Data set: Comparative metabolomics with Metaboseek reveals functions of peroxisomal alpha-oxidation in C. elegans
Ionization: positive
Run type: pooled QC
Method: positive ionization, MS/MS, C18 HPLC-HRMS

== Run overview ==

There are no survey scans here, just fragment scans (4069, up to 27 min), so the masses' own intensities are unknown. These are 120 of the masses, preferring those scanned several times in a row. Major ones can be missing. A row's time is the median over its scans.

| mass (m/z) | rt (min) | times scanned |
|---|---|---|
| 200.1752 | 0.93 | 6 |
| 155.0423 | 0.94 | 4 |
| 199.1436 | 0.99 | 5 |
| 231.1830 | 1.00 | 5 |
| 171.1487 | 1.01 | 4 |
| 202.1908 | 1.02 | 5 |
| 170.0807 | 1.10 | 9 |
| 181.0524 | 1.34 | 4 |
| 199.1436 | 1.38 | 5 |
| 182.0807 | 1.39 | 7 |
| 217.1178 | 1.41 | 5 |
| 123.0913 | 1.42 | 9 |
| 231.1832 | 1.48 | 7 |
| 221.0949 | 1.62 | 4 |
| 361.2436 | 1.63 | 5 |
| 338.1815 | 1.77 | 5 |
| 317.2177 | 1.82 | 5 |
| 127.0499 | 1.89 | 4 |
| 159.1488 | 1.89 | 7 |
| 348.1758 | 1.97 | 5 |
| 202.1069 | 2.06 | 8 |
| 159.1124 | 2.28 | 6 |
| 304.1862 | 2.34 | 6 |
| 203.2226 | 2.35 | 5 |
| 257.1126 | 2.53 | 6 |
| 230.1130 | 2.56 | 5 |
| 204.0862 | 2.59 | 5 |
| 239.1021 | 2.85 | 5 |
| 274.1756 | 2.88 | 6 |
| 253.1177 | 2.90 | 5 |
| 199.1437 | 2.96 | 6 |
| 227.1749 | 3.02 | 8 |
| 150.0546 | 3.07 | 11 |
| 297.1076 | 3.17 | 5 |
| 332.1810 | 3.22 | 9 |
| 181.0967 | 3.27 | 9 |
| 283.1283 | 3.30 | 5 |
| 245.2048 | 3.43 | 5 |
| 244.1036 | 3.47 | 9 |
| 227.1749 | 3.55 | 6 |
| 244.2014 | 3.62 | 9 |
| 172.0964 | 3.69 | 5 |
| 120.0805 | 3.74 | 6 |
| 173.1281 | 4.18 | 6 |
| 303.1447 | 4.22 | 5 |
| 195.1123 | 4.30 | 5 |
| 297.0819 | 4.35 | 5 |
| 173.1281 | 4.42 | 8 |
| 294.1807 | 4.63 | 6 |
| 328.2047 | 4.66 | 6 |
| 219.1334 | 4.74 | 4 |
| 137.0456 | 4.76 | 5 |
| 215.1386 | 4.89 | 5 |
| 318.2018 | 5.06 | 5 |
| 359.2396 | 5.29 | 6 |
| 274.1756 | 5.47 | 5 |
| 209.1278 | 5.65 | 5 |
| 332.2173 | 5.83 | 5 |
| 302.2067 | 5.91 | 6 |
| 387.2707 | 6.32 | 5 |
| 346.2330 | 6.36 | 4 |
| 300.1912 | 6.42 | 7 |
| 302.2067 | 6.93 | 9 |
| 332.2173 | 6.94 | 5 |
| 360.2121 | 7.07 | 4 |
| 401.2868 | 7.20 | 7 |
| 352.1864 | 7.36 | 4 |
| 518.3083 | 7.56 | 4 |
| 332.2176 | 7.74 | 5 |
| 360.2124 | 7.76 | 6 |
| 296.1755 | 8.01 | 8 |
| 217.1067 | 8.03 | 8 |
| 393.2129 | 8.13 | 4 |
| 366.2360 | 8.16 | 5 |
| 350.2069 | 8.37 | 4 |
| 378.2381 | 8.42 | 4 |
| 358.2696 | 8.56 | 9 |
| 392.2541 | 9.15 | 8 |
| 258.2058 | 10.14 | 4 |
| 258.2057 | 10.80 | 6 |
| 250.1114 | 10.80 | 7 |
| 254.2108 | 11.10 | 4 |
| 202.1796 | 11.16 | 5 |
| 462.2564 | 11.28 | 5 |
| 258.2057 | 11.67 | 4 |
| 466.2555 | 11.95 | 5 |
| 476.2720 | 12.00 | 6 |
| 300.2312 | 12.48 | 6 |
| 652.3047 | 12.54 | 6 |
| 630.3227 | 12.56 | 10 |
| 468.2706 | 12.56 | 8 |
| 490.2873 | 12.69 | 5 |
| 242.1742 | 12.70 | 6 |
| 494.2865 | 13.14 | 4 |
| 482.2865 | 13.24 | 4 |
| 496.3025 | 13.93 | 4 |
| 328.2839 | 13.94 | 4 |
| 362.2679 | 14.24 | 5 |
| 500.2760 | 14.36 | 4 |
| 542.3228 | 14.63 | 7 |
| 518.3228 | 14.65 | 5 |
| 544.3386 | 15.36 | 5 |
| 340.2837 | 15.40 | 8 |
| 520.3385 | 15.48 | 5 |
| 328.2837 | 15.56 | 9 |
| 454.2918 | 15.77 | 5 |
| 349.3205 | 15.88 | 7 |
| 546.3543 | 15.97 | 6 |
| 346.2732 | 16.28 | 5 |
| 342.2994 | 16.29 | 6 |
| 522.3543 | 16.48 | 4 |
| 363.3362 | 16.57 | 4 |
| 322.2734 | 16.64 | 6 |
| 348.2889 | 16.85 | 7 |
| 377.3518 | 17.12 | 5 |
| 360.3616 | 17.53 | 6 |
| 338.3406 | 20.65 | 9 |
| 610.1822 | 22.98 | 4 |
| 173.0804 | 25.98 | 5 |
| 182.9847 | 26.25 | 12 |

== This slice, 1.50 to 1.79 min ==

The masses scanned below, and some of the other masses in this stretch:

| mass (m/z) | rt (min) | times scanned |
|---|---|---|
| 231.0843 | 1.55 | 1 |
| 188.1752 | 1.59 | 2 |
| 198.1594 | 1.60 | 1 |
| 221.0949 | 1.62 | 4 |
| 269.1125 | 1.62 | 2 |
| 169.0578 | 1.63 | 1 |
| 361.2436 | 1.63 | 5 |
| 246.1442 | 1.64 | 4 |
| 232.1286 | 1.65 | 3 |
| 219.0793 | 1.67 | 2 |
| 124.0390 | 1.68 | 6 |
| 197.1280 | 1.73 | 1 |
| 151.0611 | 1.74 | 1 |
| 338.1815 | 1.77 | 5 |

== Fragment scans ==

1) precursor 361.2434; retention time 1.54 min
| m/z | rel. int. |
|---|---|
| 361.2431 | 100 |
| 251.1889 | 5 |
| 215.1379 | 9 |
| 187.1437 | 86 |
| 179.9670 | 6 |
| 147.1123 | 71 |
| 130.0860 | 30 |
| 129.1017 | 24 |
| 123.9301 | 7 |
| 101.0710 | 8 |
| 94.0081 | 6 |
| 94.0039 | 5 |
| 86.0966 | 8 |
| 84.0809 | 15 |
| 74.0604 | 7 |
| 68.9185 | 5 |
Likely formula C16H32N4O5 ([M+H]+, ion C16H33N4O5+). Class: Polypeptides.
Structure candidates for C16H32N4O5 [M+H]+, most likely first: threonylisoleucyllysine, CCC(C)C(NC(=O)C(N)C(C)O)C(=O)NC(CCCCN)C(=O)O 0.18; threonylleucyllysine, CC(C)CC(NC(=O)C(N)C(C)O)C(=O)NC(CCCCN)C(=O)O 0.05; not listed 0.77

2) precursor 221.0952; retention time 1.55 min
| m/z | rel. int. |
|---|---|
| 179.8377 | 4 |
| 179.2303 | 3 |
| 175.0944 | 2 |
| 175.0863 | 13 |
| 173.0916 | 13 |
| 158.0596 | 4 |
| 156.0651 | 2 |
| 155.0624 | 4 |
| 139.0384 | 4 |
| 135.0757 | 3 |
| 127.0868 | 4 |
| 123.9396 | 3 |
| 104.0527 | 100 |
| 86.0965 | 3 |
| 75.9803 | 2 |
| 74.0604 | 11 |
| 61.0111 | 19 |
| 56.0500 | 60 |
Likely formula C8H16N2O3S ([M+H]+, ion C8H17N2O3S+).
Structure candidates for C8H16N2O3S [M+H]+, most likely first: H-Met-Ala-OH, CSCCC(N)C(=O)NC(C)C(=O)O 0.43; Alanyl-methionine, CSCCC(NC(=O)C(C)N)C(=O)O 0.21; not listed 0.36

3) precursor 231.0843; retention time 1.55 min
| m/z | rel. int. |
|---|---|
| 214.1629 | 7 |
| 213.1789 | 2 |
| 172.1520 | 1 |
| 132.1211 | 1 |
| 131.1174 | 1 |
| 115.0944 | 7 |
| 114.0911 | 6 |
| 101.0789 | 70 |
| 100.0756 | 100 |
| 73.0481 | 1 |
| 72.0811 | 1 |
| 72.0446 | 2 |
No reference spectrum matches. No confident formula. Small ions: 100.0756 C5H10NO+.

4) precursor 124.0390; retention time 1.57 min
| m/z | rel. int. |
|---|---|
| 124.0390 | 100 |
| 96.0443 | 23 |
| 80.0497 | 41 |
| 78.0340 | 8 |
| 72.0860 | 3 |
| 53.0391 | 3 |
[M+H]+ of C6H5NO2, probably nicotinic acid, O=C(O)c1cccnc1. Class: Pyridines and derivatives.
Structure candidates for C6H5NO2 [M+H]+, most likely first: nicotinic acid, O=C(O)c1cccnc1 0.74; Isonicotinic acid, O=C(O)c1ccncc1 0.07; 1,4-dihydrofuro[3,4-b]pyrrol-6-one, O=C1OCc2cc[nH]c21 0.03; not listed 0.16

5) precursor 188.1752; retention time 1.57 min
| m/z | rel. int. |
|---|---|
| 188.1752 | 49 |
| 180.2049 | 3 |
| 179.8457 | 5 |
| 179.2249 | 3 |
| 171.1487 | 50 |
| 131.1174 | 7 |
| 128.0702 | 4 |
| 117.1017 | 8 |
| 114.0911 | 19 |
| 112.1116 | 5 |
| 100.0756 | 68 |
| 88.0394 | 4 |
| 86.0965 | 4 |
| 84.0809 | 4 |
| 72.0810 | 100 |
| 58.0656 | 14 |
Likely N8-Acetylspermidine, CC(=O)NCCCCNCCCN or a close isomer (C9H21N3O, [M+H]+). Class: Carboximidic acids and derivatives.

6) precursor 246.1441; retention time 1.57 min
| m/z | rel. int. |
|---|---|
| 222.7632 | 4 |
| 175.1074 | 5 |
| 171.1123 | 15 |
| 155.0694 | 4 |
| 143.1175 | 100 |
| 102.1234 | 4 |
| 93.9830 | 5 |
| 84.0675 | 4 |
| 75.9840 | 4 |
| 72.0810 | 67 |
Likely formula C10H19N3O4 ([M+H]+, ion C10H20N3O4+).
Structure candidates for C10H19N3O4 [M+H]+, most likely first: Ala-Val-Gly, CC(N)C(=O)NC(C(=O)NCC(=O)O)C(C)C 0.43; not listed 0.57

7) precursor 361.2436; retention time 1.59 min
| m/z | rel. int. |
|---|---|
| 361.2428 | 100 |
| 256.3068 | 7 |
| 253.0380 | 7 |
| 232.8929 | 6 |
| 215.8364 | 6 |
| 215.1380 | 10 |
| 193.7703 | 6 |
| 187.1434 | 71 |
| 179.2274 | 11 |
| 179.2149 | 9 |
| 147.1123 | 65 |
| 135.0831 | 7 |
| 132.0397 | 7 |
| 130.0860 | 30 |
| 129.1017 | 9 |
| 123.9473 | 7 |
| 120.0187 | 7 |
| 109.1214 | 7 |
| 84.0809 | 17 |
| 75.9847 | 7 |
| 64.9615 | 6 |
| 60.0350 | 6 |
Likely formula C16H32N4O5 ([M+H]+, ion C16H33N4O5+). Class: Polypeptides.
Structure candidates for C16H32N4O5 [M+H]+, most likely first: threonylisoleucyllysine, CCC(C)C(NC(=O)C(N)C(C)O)C(=O)NC(CCCCN)C(=O)O 0.18; threonylleucyllysine, CC(C)CC(NC(=O)C(N)C(C)O)C(=O)NC(CCCCN)C(=O)O 0.05; not listed 0.77

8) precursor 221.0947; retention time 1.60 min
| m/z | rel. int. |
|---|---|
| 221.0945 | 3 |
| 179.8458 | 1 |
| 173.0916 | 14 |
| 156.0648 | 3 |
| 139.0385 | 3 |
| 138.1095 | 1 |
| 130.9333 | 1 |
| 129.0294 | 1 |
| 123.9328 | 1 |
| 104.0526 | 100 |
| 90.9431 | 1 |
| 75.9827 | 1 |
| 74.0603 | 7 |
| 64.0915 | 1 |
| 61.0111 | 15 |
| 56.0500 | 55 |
Likely formula C8H16N2O3S ([M+H]+, ion C8H17N2O3S+). Class: Carboxylic acids and derivatives.
Structure candidates for C8H16N2O3S [M+H]+, most likely first: H-Met-Ala-OH, CSCCC(N)C(=O)NC(C)C(=O)O 0.43; Alanyl-methionine, CSCCC(NC(=O)C(C)N)C(=O)O 0.21; not listed 0.36

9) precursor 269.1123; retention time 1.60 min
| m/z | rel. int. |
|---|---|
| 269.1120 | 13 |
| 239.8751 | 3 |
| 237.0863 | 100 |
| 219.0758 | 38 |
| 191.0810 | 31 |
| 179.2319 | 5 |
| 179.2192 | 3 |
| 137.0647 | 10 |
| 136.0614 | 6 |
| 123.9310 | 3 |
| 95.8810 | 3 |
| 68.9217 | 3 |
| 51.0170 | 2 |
Likely formula C12H16N2O5 ([M+H]+, ion C12H17N2O5+).

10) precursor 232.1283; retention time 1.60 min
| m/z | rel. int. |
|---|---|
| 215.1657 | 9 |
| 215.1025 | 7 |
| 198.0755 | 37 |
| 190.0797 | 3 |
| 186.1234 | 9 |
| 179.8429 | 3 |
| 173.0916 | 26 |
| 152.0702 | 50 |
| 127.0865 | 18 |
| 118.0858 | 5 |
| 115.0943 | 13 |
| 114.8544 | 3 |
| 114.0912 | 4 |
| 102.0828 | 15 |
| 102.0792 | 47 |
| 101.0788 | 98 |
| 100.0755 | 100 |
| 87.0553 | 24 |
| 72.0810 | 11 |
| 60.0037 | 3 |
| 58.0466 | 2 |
Tentative composition C9H18N3O4+. This spectrum alone may not be enough to confirm it.
Structure candidates for C9H17N3O4 [M+H]+, most likely first: Asn-Val, CC(C)C(NC(=O)C(N)CC(N)=O)C(=O)O 0.21; not listed 0.79

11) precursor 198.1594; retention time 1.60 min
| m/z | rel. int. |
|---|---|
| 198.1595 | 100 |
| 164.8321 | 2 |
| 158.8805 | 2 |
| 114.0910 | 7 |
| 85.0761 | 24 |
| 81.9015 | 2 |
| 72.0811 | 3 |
The ion is C10H20N3O+.

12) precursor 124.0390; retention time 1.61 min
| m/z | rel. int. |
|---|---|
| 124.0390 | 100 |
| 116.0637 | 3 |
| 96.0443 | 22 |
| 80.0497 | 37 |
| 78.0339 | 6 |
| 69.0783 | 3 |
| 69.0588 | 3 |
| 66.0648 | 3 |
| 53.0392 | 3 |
The ion is C6H6NO2+.

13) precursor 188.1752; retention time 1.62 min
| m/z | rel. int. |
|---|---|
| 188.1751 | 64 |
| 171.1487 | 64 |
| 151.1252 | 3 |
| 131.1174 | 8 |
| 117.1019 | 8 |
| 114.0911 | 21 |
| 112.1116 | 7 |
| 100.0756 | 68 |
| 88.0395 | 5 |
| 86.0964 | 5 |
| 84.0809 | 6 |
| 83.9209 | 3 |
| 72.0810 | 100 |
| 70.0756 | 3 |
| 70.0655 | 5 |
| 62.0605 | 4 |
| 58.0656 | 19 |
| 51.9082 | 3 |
C9H21N3O, seen as [M+H]+; assigned to N8-Acetylspermidine, CC(=O)NCCCCNCCCN. Class: Carboximidic acids and derivatives.
Structure candidates for C9H21N3O [M+H]+, most likely first: N8-Acetylspermidine, CC(=O)NCCCCNCCCN 0.93; not listed 0.07

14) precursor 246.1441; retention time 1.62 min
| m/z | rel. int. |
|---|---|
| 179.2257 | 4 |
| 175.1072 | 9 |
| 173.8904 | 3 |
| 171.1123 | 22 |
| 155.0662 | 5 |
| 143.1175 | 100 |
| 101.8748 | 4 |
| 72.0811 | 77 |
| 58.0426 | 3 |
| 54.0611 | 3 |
Likely formula C10H19N3O4 ([M+H]+, ion C10H20N3O4+).
Structure candidates for C10H19N3O4 [M+H]+, most likely first: Ala-Val-Gly, CC(N)C(=O)NC(C(=O)NCC(=O)O)C(C)C 0.43; not listed 0.57

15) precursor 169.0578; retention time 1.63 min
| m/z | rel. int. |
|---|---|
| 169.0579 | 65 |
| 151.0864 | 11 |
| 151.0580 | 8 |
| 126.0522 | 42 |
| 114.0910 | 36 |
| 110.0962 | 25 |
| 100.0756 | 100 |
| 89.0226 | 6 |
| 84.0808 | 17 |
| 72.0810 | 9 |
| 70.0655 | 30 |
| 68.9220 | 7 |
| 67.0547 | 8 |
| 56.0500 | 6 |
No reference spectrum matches. No confident formula. Losses from the precursor: HNCO to 126.0522. Small ions: 100.0756 C5H10NO+, 72.0810 C4H10N+.

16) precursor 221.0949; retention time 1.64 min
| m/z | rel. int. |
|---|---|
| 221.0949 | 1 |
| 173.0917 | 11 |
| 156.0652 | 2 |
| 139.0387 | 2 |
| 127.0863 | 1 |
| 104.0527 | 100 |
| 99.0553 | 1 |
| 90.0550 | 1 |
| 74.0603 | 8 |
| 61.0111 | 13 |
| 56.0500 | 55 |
Likely formula C8H16N2O3S ([M+H]+, ion C8H17N2O3S+). Class: Carboxylic acids and derivatives.
Structure candidates for C8H16N2O3S [M+H]+, most likely first: H-Met-Ala-OH, CSCCC(N)C(=O)NC(C)C(=O)O 0.43; Alanyl-methionine, CSCCC(NC(=O)C(C)N)C(=O)O 0.21; not listed 0.36

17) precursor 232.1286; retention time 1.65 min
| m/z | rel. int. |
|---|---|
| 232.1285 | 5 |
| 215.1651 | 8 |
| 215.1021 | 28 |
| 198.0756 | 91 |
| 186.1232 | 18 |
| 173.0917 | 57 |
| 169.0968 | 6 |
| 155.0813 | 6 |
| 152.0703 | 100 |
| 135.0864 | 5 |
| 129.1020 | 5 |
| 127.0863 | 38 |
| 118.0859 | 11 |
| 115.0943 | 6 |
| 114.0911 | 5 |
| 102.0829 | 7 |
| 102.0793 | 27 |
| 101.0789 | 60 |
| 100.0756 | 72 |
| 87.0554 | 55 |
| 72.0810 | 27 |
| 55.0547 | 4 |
Likely formula C9H17N3O4 ([M+H]+, ion C9H18N3O4+). Class: Carboxylic acids and derivatives.
Structure candidates for C9H17N3O4 [M+H]+, most likely first: Asn-Val, CC(C)C(NC(=O)C(N)CC(N)=O)C(=O)O 0.34; not listed 0.66

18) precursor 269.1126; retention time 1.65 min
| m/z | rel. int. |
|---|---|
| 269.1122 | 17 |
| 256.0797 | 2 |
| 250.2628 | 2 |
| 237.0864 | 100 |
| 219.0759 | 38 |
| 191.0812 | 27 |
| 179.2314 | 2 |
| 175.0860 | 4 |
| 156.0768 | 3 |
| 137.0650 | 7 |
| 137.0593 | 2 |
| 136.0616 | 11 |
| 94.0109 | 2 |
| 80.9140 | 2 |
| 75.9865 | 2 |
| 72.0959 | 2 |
Likely formula C12H16N2O5 ([M+H]+, ion C12H17N2O5+).

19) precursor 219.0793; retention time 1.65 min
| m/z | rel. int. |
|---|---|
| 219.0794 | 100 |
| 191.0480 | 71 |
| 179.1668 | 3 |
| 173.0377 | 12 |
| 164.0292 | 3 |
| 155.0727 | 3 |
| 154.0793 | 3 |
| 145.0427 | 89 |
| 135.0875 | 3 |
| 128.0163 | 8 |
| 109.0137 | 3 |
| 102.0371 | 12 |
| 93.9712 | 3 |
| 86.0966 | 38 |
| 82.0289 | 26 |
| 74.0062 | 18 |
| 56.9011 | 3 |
The ion is C8H15N2O3S+.

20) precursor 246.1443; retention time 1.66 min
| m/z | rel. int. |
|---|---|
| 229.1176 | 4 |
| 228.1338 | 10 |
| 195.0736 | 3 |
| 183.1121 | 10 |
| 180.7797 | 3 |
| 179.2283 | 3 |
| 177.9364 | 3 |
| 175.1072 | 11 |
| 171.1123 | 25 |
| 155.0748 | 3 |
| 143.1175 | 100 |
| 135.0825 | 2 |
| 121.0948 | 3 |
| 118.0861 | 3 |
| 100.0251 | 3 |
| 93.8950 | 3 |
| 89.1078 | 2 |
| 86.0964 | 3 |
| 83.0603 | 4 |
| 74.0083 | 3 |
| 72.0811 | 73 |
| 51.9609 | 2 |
Likely formula C10H19N3O4 ([M+H]+, ion C10H20N3O4+).
Structure candidates for C10H19N3O4 [M+H]+, most likely first: Ala-Val-Gly, CC(N)C(=O)NC(C(=O)NCC(=O)O)C(C)C 0.43; not listed 0.57

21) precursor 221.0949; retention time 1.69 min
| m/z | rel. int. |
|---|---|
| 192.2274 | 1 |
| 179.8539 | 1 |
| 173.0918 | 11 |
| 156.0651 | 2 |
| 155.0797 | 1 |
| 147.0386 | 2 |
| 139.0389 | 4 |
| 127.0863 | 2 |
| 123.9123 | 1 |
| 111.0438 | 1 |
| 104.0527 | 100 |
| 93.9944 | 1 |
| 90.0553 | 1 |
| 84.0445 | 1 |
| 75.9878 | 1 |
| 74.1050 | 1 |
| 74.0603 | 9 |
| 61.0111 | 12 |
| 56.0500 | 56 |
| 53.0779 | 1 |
Likely formula C8H16N2O3S ([M+H]+, ion C8H17N2O3S+). Class: Carboxylic acids and derivatives.
Structure candidates for C8H16N2O3S [M+H]+, most likely first: H-Met-Ala-OH, CSCCC(N)C(=O)NC(C)C(=O)O 0.43; Alanyl-methionine, CSCCC(NC(=O)C(C)N)C(=O)O 0.21; not listed 0.36

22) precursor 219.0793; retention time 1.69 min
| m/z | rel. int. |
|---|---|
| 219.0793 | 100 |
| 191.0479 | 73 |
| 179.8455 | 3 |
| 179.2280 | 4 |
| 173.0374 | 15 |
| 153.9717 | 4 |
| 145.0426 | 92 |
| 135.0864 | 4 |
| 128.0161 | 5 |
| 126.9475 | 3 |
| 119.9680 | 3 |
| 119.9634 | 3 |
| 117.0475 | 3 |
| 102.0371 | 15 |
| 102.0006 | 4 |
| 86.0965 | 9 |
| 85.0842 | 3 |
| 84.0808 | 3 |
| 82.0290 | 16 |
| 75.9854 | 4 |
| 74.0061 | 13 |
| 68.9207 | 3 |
The ion is C8H15N2O3S+.

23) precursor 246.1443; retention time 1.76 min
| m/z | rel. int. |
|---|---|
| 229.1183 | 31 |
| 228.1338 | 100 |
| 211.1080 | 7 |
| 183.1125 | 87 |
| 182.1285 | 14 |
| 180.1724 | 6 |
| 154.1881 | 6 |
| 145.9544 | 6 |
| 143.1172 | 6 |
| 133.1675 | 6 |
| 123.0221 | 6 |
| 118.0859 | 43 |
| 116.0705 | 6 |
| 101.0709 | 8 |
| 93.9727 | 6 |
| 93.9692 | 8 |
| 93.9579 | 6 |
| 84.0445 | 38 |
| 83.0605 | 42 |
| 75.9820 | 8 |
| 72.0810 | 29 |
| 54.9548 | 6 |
Likely formula C10H19N3O4 ([M+H]+, ion C10H20N3O4+).
Structure candidates for C10H19N3O4 [M+H]+, most likely first: Glutaminyl-Valine, CC(C)C(NC(=O)C(N)CCC(N)=O)C(=O)O 0.45; not listed 0.55

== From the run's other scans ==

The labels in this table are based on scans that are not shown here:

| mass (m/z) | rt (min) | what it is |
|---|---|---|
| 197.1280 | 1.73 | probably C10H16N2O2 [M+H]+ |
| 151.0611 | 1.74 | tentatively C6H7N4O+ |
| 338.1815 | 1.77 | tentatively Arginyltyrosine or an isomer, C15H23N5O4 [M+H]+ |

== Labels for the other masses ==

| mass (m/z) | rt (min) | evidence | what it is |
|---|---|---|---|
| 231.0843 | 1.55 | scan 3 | unassigned |
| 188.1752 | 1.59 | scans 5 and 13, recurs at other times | likely N8-Acetylspermidine or an isomer, C9H21N3O [M+H]+ (perhaps background, or a peak's tail) |
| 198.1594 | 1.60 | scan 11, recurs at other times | C10H20N3O+ (perhaps background, or a peak's tail) |
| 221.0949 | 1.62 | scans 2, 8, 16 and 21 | probably C8H16N2O3S [M+H]+ |
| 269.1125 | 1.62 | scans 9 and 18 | probably C12H16N2O5 [M+H]+ |
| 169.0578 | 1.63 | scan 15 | unassigned |
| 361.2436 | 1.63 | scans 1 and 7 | probably C16H32N4O5 [M+H]+ |
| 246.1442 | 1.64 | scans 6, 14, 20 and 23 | probably C10H19N3O4 [M+H]+ |
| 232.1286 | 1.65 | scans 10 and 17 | probably C9H17N3O4 [M+H]+ |
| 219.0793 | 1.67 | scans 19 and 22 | C8H15N2O3S+ |
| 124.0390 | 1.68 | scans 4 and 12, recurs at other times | likely nicotinic acid, C6H5NO2 [M+H]+ (perhaps background, or a peak's tail) |